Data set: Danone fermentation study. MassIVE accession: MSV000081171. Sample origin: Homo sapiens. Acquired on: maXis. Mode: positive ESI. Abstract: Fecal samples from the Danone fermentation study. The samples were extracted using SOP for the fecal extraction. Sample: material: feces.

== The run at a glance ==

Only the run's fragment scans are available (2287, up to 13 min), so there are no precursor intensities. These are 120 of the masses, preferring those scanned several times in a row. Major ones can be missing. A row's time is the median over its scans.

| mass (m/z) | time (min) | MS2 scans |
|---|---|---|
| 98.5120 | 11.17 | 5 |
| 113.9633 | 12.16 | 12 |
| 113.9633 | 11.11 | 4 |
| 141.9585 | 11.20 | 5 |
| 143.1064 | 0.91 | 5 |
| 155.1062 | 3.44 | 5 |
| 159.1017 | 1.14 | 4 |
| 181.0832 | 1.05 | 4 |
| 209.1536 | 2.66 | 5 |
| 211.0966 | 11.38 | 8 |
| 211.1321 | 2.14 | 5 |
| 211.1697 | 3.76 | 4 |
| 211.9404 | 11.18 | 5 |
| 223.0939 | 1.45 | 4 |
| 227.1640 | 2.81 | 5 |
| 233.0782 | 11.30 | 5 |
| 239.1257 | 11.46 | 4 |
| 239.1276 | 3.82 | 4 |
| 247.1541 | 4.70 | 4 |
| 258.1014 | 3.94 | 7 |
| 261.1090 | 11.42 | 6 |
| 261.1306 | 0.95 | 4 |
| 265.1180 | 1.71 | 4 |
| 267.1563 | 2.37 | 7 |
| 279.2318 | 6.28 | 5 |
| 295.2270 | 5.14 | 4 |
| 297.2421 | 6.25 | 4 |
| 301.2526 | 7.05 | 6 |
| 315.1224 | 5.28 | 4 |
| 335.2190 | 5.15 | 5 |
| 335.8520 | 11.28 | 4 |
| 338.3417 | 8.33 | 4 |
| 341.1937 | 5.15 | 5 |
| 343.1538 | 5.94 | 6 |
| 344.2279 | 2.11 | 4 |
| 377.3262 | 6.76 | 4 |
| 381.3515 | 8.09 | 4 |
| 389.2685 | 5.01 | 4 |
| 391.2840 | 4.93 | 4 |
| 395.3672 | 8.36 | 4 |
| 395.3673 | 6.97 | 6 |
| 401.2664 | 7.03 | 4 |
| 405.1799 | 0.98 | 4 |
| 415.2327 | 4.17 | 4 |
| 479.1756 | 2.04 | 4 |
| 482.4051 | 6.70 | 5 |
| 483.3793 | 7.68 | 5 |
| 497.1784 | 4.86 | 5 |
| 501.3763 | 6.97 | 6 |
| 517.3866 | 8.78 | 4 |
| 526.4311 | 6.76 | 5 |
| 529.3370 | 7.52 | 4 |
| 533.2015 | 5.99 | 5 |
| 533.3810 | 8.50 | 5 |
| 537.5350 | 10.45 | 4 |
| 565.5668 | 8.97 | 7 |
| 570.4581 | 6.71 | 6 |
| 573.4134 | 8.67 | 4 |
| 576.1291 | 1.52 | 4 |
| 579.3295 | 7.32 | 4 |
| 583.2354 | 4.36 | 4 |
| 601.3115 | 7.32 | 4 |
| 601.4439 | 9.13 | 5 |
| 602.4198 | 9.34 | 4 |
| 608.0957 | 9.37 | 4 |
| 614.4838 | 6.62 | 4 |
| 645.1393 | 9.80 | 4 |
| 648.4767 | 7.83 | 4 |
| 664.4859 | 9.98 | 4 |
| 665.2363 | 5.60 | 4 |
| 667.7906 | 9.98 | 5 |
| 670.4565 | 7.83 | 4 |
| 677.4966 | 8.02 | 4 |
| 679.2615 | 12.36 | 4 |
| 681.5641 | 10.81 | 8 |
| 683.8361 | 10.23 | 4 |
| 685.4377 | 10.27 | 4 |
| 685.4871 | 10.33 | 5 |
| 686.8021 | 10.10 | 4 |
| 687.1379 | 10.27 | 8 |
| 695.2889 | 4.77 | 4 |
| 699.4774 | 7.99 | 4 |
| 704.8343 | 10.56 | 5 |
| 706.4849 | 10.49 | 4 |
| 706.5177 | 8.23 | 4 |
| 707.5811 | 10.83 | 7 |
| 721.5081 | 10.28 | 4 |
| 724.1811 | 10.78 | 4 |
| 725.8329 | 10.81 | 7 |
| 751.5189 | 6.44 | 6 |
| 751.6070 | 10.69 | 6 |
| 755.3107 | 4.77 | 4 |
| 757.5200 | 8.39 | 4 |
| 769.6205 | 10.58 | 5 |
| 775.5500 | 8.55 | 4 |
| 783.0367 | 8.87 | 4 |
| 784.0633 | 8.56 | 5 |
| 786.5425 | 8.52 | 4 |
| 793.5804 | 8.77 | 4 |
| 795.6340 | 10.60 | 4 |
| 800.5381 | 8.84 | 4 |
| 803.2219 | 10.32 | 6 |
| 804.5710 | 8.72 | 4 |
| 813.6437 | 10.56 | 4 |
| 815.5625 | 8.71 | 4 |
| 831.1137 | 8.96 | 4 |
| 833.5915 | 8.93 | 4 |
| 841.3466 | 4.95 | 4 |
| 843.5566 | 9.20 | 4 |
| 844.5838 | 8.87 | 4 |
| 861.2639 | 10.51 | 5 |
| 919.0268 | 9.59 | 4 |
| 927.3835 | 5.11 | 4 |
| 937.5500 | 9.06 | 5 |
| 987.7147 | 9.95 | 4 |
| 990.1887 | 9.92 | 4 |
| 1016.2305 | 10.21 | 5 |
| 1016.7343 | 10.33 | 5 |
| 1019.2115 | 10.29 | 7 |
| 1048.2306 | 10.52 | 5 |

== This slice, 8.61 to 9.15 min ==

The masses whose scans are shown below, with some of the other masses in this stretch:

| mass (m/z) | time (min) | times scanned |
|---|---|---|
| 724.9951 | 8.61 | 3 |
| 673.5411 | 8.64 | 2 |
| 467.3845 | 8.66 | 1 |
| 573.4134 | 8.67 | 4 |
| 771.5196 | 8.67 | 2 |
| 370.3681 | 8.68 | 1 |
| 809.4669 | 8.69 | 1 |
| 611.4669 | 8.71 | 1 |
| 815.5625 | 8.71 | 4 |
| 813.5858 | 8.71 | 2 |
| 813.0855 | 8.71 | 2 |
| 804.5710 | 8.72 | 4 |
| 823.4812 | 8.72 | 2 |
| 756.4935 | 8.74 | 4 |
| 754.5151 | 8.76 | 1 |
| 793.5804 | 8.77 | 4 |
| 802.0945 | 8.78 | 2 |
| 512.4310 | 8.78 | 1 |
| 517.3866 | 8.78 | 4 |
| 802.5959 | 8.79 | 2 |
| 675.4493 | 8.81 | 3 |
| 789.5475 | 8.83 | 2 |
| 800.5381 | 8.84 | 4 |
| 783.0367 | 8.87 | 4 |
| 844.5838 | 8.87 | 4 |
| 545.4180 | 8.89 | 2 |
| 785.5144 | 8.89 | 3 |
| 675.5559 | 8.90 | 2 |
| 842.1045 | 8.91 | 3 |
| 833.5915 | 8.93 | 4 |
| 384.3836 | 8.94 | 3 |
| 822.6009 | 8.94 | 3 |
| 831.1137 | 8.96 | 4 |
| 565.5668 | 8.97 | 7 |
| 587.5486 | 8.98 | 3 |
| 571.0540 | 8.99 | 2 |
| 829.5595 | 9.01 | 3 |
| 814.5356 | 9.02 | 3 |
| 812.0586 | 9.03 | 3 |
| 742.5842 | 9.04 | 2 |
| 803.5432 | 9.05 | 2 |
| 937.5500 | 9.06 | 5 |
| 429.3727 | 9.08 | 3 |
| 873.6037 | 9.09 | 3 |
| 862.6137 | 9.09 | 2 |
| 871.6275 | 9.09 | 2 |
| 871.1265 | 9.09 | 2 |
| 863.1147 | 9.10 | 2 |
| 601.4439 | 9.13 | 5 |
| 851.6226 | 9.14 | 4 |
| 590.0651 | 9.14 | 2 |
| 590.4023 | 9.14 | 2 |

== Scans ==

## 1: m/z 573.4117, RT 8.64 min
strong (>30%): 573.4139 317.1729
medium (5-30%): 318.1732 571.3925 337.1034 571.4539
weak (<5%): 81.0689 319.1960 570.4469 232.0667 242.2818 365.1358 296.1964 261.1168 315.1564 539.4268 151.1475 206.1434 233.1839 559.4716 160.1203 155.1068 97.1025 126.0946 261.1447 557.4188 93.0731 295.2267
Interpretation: Tentative composition C35H57O6+. A better scan would help confirm this. Estimated probability 0.81.
Annotated peaks:
573.4139 C35H57O6+ (precursor)
317.1729 C19H25O4+
295.2267 C18H31O3+
155.1068 C9H15O2+
151.1475 C11H19+
81.0689 C6H9+

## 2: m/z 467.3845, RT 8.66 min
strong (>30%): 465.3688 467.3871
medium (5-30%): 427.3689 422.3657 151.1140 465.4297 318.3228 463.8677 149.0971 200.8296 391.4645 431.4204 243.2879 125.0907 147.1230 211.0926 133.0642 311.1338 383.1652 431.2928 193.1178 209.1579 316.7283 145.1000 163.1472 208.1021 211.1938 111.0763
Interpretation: Tentative composition C30H52NaO2+. A better scan would help confirm this.

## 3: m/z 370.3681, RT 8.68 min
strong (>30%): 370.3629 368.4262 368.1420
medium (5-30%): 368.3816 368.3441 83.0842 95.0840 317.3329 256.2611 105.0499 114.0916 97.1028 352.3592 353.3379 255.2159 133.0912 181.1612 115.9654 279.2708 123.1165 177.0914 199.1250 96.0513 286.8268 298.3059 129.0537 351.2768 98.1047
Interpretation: By mass alone: 123.1165 C9H15+, 114.0916 C6H12NO+. No formula scored well. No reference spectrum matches.

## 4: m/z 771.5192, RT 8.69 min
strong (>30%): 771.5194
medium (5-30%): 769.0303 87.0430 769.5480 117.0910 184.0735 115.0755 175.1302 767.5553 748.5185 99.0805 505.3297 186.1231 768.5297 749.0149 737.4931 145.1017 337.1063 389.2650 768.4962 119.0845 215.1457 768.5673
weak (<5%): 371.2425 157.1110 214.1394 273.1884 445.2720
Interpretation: By mass alone: 145.1017 C11H13+, 119.0845 C9H11+, 117.0910 C6H13O2+, 115.0755 C6H11O2+, 99.0805 C6H11O+. No formula scored well. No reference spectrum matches.

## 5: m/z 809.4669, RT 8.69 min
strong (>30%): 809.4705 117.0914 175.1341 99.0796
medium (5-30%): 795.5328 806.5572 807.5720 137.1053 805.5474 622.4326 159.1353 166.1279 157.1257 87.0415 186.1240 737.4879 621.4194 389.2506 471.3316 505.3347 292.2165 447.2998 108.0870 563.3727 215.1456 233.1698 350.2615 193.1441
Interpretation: Tentative composition C43H69O14+.

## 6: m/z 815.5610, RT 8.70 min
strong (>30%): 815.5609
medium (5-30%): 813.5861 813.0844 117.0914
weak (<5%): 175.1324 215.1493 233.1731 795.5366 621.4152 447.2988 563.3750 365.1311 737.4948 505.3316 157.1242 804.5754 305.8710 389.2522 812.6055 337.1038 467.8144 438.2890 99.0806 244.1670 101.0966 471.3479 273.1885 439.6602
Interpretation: By mass alone: 117.0914 C6H13O2+, 101.0966 C6H13O+, 99.0806 C6H11O+. No formula scored well. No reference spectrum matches.

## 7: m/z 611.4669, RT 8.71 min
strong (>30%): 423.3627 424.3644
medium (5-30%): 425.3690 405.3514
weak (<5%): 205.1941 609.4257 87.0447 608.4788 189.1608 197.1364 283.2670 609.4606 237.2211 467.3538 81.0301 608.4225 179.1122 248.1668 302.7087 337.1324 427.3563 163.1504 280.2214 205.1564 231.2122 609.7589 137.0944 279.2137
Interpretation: Tentative composition C39H63O5+. Estimated probability 0.85.
Annotated peaks:
423.3627 C30H47O+
405.3514 C30H45+
205.1941 C15H25+
87.0447 C4H7O2+

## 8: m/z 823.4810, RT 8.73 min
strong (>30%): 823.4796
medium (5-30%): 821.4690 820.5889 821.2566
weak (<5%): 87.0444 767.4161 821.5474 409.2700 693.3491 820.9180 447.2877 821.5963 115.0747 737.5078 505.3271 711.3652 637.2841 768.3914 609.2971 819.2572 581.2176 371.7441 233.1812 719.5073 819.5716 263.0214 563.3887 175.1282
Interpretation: Tentative composition C42H72NaO14+.

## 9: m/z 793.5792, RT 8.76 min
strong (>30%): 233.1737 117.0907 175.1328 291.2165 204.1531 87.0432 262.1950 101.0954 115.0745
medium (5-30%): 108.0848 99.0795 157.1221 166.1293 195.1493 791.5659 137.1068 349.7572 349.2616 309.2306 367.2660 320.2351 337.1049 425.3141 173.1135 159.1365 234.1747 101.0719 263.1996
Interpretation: By mass alone: 137.1068 C8H13N2+, 87.0432 C4H7O2+. No formula scored well. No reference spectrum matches.

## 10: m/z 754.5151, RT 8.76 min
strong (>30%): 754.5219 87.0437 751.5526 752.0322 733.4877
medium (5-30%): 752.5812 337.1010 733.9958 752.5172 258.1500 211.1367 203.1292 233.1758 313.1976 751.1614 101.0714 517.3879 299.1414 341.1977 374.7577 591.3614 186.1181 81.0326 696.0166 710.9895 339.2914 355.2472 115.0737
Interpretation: By mass alone: 101.0714 C4H9N2O+, 87.0437 C4H7O2+. No formula scored well. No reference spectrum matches.

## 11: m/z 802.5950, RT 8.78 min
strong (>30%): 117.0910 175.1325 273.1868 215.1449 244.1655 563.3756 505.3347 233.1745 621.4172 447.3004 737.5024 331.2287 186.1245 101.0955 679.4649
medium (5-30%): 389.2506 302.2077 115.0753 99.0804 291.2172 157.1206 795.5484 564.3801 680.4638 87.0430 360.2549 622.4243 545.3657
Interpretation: By mass alone: 117.0910 C6H13O2+, 115.0753 C6H11O2+, 87.0430 C4H7O2+. No formula scored well. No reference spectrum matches.

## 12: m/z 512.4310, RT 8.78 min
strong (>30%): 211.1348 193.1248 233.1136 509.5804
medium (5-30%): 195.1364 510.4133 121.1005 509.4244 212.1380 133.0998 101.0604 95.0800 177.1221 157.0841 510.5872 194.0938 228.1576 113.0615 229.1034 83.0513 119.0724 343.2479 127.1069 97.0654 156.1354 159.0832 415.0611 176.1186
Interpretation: Tentative composition C30H58NO5+.

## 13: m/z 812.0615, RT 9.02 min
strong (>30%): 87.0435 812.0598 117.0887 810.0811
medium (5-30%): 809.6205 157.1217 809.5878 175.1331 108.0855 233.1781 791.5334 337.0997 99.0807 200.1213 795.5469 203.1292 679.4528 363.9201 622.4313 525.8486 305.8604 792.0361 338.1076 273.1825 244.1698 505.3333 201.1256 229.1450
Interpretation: By mass alone: 99.0807 C6H11O+, 87.0435 C4H7O2+. No formula scored well. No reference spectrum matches.

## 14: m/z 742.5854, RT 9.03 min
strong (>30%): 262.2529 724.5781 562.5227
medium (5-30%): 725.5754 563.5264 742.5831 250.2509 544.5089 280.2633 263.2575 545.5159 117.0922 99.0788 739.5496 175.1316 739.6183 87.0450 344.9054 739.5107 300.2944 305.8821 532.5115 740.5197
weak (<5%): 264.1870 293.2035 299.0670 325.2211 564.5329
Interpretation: Likely formula C42H79NO9 ([M+H]+, ion C42H80NO9+). A better scan would help confirm this. Estimated probability 0.75.
Annotated peaks:
725.5754 C42H79NO8+•
564.5329 C36H70NO3+
544.5089 C36H66NO2+
325.2211 C15H33O7+
280.2633 C18H34NO+
262.2529 C18H32N+

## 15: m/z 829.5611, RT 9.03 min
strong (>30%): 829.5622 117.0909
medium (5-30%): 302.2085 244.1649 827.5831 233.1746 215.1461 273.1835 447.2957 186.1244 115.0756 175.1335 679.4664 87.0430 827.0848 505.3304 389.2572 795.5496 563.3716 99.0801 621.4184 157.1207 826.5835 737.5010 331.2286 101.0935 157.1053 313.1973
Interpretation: By mass alone: 115.0756 C6H11O2+. No formula scored well. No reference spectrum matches.

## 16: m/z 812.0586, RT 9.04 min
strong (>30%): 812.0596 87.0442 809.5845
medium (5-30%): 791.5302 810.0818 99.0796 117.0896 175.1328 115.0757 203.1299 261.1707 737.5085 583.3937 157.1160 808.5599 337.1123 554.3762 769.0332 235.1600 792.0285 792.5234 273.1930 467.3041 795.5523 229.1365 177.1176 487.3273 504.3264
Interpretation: By mass alone: 115.0757 C6H11O2+, 87.0442 C4H7O2+. No formula scored well. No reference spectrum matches.

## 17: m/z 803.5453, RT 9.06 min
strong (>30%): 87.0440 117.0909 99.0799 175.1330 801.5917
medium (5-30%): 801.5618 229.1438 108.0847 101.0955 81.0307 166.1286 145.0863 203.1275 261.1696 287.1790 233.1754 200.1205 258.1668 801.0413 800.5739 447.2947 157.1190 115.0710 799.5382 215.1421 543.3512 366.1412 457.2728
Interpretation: Tentative composition C48H76NaO8+. A better scan would help confirm this. Estimated probability 0.70.
Annotated peaks:
457.2728 C29H38NaO3+
287.1790 C22H23+
261.1696 C13H25O5+
233.1754 C12H25O4+
229.1438 C12H21O4+
215.1421 C15H19O+
203.1275 C10H19O4+
175.1330 C9H19O3+
145.0863 C7H13O3+
117.0909 C6H13O2+
101.0955 C6H13O+
99.0799 C6H11O+
87.0440 C4H7O2+
81.0307 C3H6NaO+

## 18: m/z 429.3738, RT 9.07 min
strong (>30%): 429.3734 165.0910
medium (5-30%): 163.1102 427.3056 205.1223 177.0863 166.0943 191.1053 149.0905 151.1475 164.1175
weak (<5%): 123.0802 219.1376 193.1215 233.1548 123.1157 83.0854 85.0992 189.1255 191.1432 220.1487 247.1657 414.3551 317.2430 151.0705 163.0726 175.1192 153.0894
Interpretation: The ion is C29H49O2+. A better scan would help confirm this. Estimated probability 0.95.
Annotated peaks:
429.3734 C29H49O2+ (precursor)
219.1376 C14H19O2+
205.1223 C13H17O2+
193.1215 C12H17O2+
191.1432 C13H19O+
191.1053 C12H15O2+
165.0910 C10H13O2+
151.1475 C11H19+
123.1157 C9H15+
123.0802 C8H11O+
83.0854 C6H11+

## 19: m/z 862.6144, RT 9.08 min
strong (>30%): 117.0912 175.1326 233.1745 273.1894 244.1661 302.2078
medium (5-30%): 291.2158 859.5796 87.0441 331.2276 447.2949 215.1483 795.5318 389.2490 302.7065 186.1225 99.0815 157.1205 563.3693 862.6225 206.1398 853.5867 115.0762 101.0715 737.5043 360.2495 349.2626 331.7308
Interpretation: By mass alone: 117.0912 C6H13O2+, 101.0715 C4H9N2O+, 87.0441 C4H7O2+. No formula scored well. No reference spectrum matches.

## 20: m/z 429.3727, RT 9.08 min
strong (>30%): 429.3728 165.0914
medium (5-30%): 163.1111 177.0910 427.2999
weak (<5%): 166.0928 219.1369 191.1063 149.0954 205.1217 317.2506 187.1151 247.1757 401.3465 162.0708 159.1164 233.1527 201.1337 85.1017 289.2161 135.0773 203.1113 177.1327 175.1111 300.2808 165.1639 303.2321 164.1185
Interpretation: Likely formula C29H48O2 ([M+H]+, ion C29H49O2+). Estimated probability 0.85.
Chance of each structure for C29H48O2 [M+H]+:
Cc1c(C)c2c(c(C)c1O)CCC(C)(C=CCC(C)CCCC(C)CCCC(C)C)O2: 0.25
Cc1c(C)c2c(c(C)c1O)CCC(C)(CCCC(C)CCCC(C)CCC1CC1C)O2: 0.04
C=C(C)C(CCC(C)CCCC(C)C)CCC1(C)CCc2c(C)c(O)c(C)c(C)c2O1: 0.03
something else: 0.68
Annotated peaks:
429.3728 C29H49O2+ (precursor)
289.2161 C19H29O2+
233.1527 C15H21O2+
219.1369 C14H19O2+
205.1217 C13H17O2+
191.1063 C12H15O2+
177.0910 C11H13O2+
165.0914 C10H13O2+
163.1111 C11H15O+
159.1164 C12H15+
149.0954 C10H13O+
85.1017 C6H13+

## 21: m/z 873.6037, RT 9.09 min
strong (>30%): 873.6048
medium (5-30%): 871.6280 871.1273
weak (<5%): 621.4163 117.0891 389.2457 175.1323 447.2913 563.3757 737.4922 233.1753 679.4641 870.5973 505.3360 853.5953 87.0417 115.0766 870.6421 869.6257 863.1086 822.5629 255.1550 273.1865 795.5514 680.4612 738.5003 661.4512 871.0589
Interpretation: Neutral losses: HF to 853.5953. No formula scored well. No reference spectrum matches.

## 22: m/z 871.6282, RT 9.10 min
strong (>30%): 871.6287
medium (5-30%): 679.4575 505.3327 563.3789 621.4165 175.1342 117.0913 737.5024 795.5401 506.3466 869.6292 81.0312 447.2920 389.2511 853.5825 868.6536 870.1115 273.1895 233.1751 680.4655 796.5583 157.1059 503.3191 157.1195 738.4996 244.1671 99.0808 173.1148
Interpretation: By mass alone: 117.0913 C6H13O2+, 99.0808 C6H11O+. No formula scored well. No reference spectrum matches.

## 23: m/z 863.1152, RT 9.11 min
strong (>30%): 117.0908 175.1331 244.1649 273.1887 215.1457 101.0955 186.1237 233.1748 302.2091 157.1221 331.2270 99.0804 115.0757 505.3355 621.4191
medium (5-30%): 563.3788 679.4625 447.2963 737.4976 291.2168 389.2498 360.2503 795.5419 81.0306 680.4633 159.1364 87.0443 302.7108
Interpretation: By mass alone: 115.0757 C6H11O2+, 99.0804 C6H11O+, 87.0443 C4H7O2+. No formula scored well. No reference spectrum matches.

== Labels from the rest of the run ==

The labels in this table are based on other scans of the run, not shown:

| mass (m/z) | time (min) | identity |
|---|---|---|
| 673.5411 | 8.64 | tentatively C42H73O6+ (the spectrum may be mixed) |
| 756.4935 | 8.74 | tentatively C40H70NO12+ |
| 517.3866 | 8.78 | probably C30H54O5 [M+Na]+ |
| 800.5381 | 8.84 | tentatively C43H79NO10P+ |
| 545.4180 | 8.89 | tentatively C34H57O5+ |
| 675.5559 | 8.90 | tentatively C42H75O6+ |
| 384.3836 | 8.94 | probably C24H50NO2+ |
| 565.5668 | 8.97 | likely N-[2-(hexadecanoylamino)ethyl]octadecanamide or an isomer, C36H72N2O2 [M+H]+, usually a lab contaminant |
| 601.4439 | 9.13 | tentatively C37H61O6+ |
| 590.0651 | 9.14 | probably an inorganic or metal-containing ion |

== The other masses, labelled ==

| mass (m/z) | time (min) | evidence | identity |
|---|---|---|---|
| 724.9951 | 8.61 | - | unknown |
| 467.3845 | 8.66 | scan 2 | tentatively C30H52NaO2+ |
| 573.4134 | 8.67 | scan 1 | tentatively C35H57O6+ |
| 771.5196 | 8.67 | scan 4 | unknown |
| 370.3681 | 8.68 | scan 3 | unknown |
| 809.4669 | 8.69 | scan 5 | tentatively C43H69O14+ |
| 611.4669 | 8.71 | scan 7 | tentatively C39H63O5+ |
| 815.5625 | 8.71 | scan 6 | unknown |
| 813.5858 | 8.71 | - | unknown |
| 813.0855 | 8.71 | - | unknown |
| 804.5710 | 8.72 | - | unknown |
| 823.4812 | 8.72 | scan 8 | tentatively C42H72NaO14+ |
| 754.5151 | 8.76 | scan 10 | unknown |
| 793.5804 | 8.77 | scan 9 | unknown |
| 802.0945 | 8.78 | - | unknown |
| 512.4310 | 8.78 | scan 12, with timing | probably [M+NH4]+ of the molecule that gives 517.3866 (C30H54O5) |
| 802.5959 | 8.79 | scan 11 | unknown |
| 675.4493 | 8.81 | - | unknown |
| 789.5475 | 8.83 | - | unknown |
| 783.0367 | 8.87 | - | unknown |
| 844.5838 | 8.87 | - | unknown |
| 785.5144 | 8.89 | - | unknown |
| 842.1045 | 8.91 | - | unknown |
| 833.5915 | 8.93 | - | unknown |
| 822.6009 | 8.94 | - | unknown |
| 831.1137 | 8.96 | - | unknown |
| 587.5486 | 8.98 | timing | probably [M+Na]+ of the molecule that gives 565.5668 (likely N-[2-(hexadecanoylamino)ethyl]octadecanamide or an isomer), usually a lab contaminant |
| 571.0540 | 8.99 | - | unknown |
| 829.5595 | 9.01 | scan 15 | unknown |
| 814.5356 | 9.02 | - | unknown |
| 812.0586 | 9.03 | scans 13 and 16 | unknown |
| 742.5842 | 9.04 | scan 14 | probably C42H79NO9 [M+H]+ |
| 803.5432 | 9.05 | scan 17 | tentatively C48H76NaO8+ |
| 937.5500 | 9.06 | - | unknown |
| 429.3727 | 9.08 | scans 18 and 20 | probably C29H48O2 [M+H]+ |
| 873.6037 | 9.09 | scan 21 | unknown |
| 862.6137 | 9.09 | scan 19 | unknown |
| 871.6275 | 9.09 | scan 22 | unknown |
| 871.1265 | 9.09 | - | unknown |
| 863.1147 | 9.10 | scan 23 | unknown |
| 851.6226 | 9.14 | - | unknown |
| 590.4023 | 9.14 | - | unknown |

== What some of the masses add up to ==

- At 8.78 min, 2 masses probably come from one molecule, C30H54O5: 517.3866 [M+Na]+ and 512.4310 [M+NH4]+.
- At 8.97 min, 2 masses probably come from one molecule, likely N-[2-(hexadecanoylamino)ethyl]octadecanamide or an isomer (C36H72N2O2), usually a lab contaminant: 565.5668 [M+H]+ and 587.5486 [M+Na]+.